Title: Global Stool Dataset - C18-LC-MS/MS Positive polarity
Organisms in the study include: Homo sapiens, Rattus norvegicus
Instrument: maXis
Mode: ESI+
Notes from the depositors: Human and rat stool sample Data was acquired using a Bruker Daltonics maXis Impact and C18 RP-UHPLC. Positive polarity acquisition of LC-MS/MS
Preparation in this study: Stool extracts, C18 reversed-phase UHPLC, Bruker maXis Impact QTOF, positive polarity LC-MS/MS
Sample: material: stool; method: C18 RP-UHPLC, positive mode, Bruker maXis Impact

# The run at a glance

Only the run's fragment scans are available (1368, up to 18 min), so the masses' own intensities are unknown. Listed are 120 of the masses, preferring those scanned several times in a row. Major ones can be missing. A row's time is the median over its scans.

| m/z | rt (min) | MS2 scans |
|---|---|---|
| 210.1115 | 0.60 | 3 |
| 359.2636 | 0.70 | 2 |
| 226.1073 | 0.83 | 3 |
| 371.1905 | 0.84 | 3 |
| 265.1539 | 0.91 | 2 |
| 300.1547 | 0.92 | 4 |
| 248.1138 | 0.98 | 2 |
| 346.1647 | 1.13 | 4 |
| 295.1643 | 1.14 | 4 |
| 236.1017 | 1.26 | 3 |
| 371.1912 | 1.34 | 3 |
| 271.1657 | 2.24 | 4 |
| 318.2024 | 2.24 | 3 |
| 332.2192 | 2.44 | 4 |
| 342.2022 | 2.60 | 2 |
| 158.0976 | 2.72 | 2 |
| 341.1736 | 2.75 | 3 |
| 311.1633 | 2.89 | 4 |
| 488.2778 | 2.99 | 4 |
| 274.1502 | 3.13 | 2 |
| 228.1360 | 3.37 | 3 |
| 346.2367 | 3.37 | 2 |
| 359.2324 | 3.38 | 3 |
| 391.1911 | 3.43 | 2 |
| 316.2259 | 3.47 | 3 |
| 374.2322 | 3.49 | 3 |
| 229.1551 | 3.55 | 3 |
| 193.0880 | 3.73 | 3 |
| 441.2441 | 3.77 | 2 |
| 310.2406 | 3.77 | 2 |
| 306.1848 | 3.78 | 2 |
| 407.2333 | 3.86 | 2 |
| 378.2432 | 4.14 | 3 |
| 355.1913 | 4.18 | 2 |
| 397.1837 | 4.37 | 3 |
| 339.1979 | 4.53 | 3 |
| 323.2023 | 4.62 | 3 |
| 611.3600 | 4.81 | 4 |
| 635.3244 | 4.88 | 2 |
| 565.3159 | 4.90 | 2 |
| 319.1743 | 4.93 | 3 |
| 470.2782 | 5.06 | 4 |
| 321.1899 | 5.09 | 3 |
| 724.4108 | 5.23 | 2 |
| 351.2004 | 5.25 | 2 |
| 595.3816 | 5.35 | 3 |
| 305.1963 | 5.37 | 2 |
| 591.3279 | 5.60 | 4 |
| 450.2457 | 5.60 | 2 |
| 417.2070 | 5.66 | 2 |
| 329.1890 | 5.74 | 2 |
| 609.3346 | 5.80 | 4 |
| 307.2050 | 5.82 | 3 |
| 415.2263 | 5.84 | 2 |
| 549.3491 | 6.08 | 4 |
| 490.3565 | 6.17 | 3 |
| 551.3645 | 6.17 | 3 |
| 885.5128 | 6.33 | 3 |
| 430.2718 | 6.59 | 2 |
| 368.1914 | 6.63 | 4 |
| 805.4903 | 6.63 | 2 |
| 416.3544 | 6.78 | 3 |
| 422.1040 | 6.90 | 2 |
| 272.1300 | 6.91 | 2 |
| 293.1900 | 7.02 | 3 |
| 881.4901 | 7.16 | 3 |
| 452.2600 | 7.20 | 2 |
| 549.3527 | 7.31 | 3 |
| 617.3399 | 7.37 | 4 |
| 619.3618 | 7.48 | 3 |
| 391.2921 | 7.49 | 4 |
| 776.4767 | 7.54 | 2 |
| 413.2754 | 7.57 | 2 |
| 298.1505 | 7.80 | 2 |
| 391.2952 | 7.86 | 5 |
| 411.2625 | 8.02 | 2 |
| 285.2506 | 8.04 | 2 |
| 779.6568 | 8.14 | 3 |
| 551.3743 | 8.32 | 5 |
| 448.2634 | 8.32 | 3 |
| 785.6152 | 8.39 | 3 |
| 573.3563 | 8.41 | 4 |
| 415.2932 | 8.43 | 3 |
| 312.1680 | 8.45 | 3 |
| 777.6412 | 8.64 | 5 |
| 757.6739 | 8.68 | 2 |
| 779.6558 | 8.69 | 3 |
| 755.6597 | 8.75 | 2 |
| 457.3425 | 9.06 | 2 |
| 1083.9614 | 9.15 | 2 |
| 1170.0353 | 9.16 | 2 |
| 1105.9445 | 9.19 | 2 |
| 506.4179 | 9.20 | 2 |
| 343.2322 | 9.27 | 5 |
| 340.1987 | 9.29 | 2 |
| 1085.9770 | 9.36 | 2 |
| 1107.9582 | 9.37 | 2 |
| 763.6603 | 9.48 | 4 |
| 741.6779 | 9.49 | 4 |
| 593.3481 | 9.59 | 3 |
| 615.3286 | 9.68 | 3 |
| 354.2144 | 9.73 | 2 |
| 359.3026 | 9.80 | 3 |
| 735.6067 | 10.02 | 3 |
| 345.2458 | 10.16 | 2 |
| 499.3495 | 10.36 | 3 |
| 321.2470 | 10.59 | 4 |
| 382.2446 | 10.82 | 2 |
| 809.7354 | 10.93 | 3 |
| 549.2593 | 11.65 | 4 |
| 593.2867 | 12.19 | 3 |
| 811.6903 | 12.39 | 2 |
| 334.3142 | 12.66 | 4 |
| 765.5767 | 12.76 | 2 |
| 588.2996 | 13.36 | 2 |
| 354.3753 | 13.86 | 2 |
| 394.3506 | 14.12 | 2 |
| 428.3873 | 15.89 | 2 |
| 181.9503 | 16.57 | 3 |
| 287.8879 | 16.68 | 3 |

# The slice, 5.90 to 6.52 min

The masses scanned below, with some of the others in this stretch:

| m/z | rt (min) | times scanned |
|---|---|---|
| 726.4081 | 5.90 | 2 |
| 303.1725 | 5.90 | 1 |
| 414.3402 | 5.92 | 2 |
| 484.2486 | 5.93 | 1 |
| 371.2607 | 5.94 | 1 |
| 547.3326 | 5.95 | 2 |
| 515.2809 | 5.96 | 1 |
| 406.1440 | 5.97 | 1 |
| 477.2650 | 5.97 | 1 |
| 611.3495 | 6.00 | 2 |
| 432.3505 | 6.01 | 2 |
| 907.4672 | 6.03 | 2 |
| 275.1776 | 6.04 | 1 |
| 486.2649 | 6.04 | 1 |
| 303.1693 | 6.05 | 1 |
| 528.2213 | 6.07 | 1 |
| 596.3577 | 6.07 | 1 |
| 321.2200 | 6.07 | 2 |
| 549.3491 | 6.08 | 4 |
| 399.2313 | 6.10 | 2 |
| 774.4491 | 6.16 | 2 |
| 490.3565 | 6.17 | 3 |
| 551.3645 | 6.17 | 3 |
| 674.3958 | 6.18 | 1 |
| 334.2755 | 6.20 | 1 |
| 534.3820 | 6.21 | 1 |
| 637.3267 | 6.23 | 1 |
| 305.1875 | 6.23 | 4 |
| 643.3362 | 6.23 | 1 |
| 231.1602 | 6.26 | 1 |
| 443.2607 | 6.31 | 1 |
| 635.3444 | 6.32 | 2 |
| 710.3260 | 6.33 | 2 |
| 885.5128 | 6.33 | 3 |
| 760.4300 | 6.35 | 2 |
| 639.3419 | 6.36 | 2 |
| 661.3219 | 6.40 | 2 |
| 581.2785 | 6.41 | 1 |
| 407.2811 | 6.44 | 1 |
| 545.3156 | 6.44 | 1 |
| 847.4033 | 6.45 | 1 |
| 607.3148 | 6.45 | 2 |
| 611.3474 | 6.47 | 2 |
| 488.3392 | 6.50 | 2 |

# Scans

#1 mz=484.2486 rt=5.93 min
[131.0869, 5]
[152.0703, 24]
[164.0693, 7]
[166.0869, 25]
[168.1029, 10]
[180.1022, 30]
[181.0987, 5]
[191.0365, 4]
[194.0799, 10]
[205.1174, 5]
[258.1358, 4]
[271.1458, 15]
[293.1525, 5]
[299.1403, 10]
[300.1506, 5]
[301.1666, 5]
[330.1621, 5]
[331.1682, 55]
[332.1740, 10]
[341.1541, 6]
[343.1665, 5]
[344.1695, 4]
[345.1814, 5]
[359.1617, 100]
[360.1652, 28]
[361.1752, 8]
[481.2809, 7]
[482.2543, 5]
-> Best ion formula, uncertain: C26H34N3O6+.
Fragment ions: 152.0703 C8H10NO2+; 164.0693 C9H10NO2+; 166.0869 C9H12NO2+; 168.1029 C9H14NO2+; 180.1022 C10H14NO2+; 194.0799 C10H12NO3+; 205.1174 C8H17N2O4+; 271.1458 C21H19+; 293.1525 C20H21O2+; 299.1403 C17H19N2O3+; 331.1682 C23H23O2+; 341.1541 C24H21O2+; 361.1752 C19H25N2O5+

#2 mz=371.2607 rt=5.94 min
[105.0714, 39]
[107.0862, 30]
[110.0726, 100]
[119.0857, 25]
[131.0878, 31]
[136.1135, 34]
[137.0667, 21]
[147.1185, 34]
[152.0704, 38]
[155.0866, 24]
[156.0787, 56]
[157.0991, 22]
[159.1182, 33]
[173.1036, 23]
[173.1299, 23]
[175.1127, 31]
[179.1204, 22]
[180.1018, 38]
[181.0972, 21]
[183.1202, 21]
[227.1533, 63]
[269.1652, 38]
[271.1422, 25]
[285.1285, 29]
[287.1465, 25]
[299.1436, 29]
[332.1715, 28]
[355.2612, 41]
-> Best ion formula, uncertain: C24H35O3+. A better scan would help confirm this. Much of the strong signal is not assigned to this ion.

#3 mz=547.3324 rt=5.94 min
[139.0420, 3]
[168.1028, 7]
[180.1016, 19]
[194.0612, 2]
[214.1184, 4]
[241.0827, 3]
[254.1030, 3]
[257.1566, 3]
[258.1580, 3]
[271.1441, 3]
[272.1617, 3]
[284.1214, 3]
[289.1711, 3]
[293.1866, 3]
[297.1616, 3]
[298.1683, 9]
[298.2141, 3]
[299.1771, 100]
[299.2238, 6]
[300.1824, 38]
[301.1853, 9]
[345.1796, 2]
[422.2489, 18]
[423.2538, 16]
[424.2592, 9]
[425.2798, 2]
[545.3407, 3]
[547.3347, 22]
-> C32H43N4O4+; most likely C32H42N4O4 as [M+H]+. No structure assigned. A better scan would help confirm this.
Fragment ions: 168.1028 C9H14NO2+; 180.1016 C10H14NO2+; 422.2489 C30H32NO+; 423.2538 C27H35O4+

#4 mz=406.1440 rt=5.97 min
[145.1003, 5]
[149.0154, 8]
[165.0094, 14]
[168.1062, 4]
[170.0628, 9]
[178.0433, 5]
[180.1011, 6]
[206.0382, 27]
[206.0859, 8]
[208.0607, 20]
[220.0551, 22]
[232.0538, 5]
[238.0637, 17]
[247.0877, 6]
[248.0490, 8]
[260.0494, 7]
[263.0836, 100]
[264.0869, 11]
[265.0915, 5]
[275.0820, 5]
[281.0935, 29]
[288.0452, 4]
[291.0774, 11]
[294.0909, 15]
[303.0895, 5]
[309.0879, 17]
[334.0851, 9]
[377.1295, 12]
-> Candidate ion formulas, none certain: C19H24N3O5S+ 0.17.

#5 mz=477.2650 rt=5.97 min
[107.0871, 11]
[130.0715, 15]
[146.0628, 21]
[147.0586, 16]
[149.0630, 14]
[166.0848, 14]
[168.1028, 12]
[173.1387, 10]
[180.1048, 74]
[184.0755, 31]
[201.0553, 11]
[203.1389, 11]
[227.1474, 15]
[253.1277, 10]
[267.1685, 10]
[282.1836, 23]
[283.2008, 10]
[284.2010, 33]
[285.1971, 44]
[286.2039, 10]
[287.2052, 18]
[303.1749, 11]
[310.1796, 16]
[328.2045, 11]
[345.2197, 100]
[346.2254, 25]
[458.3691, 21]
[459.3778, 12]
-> Precursor loses C5H8O4 to 345.2197.

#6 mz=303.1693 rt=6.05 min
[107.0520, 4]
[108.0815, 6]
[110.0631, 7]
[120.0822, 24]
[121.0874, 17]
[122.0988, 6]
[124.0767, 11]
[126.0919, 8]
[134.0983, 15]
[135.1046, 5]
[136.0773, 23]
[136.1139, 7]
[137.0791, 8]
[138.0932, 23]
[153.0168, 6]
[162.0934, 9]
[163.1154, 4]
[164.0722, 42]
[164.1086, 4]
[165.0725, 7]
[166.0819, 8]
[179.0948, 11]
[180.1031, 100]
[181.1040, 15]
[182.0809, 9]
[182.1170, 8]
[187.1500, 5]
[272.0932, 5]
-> Best ion formula, uncertain: C17H23N2O3+. A better scan would help confirm this.

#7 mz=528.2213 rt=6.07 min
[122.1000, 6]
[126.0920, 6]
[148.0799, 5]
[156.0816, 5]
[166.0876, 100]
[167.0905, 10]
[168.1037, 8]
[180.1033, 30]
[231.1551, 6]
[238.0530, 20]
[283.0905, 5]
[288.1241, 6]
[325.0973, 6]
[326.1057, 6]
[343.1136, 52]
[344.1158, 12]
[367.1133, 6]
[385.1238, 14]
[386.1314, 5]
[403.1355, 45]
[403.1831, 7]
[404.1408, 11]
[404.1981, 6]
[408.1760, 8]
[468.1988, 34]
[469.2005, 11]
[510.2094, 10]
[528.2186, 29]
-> Precursor loses C2H4O2 to 468.1988. By mass alone: 126.0920 C7H12NO+.

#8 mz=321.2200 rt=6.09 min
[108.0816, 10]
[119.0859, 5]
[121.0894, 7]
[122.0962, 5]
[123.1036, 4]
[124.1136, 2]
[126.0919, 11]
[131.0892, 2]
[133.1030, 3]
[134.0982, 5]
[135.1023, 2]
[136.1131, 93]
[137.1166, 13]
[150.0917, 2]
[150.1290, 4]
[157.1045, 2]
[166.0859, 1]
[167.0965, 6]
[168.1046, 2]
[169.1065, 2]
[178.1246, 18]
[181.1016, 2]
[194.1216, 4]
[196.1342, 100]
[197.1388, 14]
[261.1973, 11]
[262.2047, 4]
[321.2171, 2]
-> Best ion formula, uncertain: C18H29N2O3+.

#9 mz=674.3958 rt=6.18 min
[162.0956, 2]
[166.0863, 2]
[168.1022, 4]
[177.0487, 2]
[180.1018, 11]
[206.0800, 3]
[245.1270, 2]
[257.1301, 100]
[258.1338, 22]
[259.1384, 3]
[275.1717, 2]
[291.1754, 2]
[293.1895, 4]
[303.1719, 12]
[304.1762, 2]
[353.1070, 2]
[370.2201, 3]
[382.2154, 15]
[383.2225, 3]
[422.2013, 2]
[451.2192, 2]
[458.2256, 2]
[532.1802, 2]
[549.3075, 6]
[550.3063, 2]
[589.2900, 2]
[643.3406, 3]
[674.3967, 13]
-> C38H52N5O6+; most likely C38H51N5O6 as [M+H]+. No structure assigned.
Fragment ions: 168.1022 C9H14NO2+; 180.1018 C10H14NO2+; 257.1301 C20H17+; 382.2154 C27H28NO+; 674.3967 C38H52N5O6+ precursor

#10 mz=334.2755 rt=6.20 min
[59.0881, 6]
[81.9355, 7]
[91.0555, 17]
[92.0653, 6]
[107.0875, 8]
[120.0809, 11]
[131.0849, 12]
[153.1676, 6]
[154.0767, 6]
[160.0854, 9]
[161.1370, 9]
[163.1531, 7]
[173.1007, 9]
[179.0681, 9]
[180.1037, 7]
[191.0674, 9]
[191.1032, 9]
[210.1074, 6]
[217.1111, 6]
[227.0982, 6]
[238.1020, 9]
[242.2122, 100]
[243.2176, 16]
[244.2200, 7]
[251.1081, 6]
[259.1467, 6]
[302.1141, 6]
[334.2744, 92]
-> Best ion formula, uncertain: C21H36NO2+.
Fragment ions: 120.0809 C8H10N+; 131.0849 C10H11+; 242.2122 C14H28NO2+ loss of C7H8; 334.2744 C21H36NO2+ precursor

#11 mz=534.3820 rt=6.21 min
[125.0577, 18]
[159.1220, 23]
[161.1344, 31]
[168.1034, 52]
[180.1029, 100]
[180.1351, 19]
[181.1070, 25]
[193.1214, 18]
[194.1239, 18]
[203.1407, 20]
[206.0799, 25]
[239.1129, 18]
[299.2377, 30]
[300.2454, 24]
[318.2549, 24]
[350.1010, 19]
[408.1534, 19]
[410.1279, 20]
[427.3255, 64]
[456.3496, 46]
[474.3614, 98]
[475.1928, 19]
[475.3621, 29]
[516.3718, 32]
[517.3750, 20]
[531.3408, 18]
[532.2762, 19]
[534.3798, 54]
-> Best ion formula, uncertain: C31H52NO6+. A better scan would help confirm this.

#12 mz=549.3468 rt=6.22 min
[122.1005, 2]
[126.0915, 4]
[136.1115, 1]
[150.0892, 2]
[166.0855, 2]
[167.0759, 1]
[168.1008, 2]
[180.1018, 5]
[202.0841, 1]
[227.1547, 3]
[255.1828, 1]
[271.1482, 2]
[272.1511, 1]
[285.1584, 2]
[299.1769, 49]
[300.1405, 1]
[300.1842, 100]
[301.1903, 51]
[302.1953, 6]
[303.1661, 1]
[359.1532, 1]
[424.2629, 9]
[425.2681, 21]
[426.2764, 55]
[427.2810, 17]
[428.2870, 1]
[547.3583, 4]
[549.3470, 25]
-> Best ion formula, uncertain: C32H45N4O4+. A better scan would help confirm this.
Fragment ions: 180.1018 C10H14NO2+; 301.1903 C18H25N2O2+; 424.2629 C30H34NO+; 425.2681 C27H37O4+; 549.3470 C32H45N4O4+ precursor

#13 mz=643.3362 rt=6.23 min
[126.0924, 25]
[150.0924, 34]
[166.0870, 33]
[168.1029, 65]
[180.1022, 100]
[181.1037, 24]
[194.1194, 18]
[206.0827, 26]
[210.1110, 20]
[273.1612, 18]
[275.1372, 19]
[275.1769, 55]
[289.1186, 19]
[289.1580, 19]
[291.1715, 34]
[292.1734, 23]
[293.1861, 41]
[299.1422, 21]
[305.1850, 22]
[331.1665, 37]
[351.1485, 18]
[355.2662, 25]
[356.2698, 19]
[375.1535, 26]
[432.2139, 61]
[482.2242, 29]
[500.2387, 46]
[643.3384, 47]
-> By mass alone: 168.1029 C9H14NO2+.

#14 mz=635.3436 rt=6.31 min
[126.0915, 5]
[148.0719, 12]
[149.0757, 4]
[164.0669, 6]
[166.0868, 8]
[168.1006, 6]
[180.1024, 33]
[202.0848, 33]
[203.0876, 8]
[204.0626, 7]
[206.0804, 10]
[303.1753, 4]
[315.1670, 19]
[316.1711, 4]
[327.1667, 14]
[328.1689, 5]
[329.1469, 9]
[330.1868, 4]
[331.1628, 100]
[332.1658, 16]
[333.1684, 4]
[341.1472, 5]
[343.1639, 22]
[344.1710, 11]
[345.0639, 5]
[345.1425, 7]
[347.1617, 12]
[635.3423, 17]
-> C33H48N4NaO7+; most likely C33H48N4O7 as [M+Na]+. No structure assigned. A better scan would help confirm this.
Fragment ions: 126.0915 C7H12NO+; 166.0868 C9H12NO2+; 168.1006 C9H14NO2+; 180.1024 C10H14NO2+; 206.0804 C11H12NO3+; 635.3423 C33H48N4NaO7+ precursor

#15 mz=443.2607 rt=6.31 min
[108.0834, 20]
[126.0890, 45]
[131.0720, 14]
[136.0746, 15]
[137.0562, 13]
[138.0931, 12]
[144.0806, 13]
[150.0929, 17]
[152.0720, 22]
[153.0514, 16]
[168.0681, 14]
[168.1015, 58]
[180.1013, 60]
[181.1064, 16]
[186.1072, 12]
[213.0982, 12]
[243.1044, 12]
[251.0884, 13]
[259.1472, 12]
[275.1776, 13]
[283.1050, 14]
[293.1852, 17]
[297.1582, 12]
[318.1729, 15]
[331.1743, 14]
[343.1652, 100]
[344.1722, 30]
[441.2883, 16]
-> By mass alone: 144.0806 C10H10N+.

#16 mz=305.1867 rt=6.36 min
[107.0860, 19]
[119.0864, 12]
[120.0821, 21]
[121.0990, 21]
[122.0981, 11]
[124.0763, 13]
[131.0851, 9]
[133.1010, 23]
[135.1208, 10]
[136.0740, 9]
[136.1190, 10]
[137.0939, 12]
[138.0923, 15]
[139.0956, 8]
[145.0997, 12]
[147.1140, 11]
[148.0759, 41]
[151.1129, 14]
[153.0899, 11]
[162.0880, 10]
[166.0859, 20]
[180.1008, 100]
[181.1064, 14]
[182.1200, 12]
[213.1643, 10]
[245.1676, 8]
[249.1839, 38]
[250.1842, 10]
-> C17H25N2O3+; most likely C17H24N2O3 as [M+H]+. No structure assigned. A better scan would help confirm this.
Fragment ions: 107.0860 C8H11+; 119.0864 C9H11+; 124.0763 C7H10NO+; 131.0851 C10H11+; 133.1010 C10H13+; 138.0923 C8H12NO+; 145.0997 C11H13+; 148.0759 C9H10NO+; 153.0899 C9H13O2+; 166.0859 C9H12NO2+; 180.1008 C10H14NO2+; 213.1643 C16H21+ loss of CH4N2O3; 249.1839 C16H25O2+ loss of CN2O

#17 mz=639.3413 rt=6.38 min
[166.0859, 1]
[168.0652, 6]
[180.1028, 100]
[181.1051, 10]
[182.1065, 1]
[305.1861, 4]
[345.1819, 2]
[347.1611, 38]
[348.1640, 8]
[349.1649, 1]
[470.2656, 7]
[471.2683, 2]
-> C34H47N4O8+; most likely C34H46N4O8 as [M+H]+. No structure assigned.
Fragment ions: 168.0652 C8H10NO3+; 180.1028 C10H14NO2+

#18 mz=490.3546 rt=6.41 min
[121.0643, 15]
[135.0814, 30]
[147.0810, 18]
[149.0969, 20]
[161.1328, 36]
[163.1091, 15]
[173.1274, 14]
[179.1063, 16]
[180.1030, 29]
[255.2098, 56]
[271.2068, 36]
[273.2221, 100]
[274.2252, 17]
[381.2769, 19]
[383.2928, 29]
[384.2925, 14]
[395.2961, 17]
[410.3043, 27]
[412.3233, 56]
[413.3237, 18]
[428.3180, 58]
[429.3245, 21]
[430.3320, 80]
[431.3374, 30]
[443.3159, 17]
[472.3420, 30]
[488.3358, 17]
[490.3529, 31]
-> C29H48NO5+; most likely C29H47NO5 as [M+H]+. No structure assigned.
Possible structures for C29H47NO5 [M+H]+ (probability): CC(=O)OC1CC(CO)CNC12OC1CC3C4CCC5CC(O)CCC5(C)C4CCC3(C)C1C2C (in silico): 0.10; CC(=O)OC1CCC2(C)C(CCC3C2CCC2(C)C3CC3OC4(NCC(CO)CC4O)C(C)C32)C1 (in silico): 0.03; other: 0.87
Fragment ions: 121.0643 C8H9O+; 135.0814 C9H11O+; 147.0810 C10H11O+; 149.0969 C10H13O+; 161.1328 C12H17+; 179.1063 C11H15O2+; 255.2098 C19H27+; 271.2068 C19H27O+; 273.2221 C19H29O+; 381.2769 C26H37O2+; 383.2928 C26H39O2+; 395.2961 C27H39O2+; 410.3043 C27H40NO2+; 412.3233 C27H42NO2+ loss of C2H6O3; 428.3180 C27H42NO3+ loss of C2H6O2; 430.3320 C27H44NO3+ loss of C2H4O2; 443.3159 C28H43O4+ loss of CH5NO; 472.3420 C29H46NO4+ loss of H2O; 490.3529 C29H48NO5+ precursor

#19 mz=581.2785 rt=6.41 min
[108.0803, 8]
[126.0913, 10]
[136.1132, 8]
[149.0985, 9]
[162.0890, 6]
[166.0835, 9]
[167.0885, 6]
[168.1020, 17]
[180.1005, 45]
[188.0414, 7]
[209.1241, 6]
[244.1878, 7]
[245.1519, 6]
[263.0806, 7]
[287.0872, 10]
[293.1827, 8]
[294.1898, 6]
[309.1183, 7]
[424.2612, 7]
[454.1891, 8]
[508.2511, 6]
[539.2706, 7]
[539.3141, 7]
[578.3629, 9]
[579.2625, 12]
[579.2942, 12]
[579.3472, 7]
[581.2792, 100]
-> Precursor loses C2H2O to 539.2706. By mass alone: 108.0803 C7H10N+.

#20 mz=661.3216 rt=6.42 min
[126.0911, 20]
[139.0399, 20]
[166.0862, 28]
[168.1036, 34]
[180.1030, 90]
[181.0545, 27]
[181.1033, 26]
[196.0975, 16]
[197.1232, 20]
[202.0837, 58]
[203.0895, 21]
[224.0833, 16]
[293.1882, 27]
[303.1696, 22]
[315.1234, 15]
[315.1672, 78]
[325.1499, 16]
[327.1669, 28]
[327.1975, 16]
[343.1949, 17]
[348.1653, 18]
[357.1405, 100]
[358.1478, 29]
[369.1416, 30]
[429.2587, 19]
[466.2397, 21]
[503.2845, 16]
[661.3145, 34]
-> Elutes with scan 17, and the two masses fit one molecule, C34H46N4O8, as [M+H]+ there and [M+Na]+ here. So this ion is probably C34H46N4NaO8+.
Fragment ions: 126.0911 C7H12NO+; 139.0399 C7H7O3+; 166.0862 C9H12NO2+; 196.0975 C10H14NO3+; 197.1232 C5H17N4O4+; 202.0837 C10H13NNaO2+; 661.3145 C34H46N4NaO8+ precursor

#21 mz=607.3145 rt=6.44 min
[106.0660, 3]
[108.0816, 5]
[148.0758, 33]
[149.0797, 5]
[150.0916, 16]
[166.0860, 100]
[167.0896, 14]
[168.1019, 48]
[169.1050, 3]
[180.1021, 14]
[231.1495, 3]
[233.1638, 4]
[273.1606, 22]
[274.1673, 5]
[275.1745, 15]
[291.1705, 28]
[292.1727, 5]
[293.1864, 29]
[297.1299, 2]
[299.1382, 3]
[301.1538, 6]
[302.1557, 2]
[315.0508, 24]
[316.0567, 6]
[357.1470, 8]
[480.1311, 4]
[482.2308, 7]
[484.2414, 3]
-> Best ion formula, uncertain: C33H43N4O7+. Class: Tetrapyrroles and derivatives.
Fragment ions: 108.0816 C7H10N+; 148.0758 C9H10NO+; 150.0916 C9H12NO+; 166.0860 C9H12NO2+; 168.1019 C9H14NO2+; 180.1021 C10H14NO2+; 233.1638 C14H21N2O+; 273.1606 C16H21N2O2+; 275.1745 C16H23N2O2+; 291.1705 C16H23N2O3+; 293.1864 C16H25N2O3+; 301.1538 C17H21N2O3+; 357.1470 C24H21O3+

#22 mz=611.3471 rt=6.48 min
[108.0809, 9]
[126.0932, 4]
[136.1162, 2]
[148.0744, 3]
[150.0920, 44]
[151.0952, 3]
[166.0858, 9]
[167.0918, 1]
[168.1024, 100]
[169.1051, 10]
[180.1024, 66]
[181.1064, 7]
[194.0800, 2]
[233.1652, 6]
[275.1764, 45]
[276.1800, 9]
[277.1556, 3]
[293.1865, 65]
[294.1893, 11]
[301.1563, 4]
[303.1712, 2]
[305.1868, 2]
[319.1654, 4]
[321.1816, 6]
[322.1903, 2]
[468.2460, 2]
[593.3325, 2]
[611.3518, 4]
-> Best ion formula, uncertain: C33H47N4O7+. Class: Tetrapyrroles and derivatives.
Fragment ions: 108.0809 C7H10N+; 150.0920 C9H12NO+; 166.0858 C9H12NO2+; 168.1024 C9H14NO2+; 180.1024 C10H14NO2+; 233.1652 C14H21N2O+; 275.1764 C16H23N2O2+; 293.1865 C16H25N2O3+; 319.1654 C17H23N2O4+

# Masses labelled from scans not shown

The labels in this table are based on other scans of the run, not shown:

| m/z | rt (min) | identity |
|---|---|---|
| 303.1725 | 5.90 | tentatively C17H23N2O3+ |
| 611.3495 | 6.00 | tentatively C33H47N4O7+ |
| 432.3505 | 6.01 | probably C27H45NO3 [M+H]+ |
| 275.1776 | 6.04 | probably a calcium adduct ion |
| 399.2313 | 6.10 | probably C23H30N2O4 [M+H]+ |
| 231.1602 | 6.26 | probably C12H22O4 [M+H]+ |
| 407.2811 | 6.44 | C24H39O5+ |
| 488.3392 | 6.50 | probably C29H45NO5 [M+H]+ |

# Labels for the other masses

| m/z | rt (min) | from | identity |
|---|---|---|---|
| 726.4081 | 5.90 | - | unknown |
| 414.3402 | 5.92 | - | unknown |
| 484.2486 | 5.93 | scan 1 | tentatively C26H34N3O6+ |
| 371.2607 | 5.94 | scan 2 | tentatively C24H35O3+ (the spectrum may be mixed) |
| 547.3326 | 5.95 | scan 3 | probably C32H42N4O4 [M+H]+ |
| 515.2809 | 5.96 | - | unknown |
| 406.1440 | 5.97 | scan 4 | unknown |
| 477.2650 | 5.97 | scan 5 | unknown |
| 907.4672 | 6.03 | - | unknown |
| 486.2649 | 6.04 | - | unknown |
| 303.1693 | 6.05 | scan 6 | tentatively C17H23N2O3+ |
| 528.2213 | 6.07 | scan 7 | unknown |
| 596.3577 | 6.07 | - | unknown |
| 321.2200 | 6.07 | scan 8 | tentatively C18H29N2O3+ |
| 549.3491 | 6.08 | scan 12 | tentatively C32H45N4O4+ |
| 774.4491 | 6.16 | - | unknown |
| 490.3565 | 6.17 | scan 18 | probably C29H47NO5 [M+H]+ |
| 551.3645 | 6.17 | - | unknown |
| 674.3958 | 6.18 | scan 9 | probably C38H51N5O6 [M+H]+ |
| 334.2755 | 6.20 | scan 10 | tentatively C21H36NO2+ |
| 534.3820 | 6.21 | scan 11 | tentatively C31H52NO6+ |
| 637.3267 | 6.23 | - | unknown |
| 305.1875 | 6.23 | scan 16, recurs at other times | probably C17H24N2O3 [M+H]+ (perhaps background, or a peak's tail) |
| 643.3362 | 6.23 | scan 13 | unknown |
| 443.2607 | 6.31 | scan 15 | unknown |
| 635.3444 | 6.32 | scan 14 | probably C33H48N4O7 [M+Na]+ |
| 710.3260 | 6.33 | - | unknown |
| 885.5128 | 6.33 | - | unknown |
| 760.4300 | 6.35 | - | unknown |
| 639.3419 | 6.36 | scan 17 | probably C34H46N4O8 [M+H]+ |
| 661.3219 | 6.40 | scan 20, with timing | probably [M+Na]+ of the molecule that gives 639.3419 (C34H46N4O8) |
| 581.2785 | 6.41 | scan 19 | unknown |
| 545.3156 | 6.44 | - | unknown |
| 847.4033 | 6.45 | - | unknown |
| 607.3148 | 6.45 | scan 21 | tentatively C33H43N4O7+ |
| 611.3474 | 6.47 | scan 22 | tentatively C33H47N4O7+ |

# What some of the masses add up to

- At 6.36 min, 2 masses probably come from one molecule, C34H46N4O8: 639.3419 [M+H]+ and 661.3219 [M+Na]+.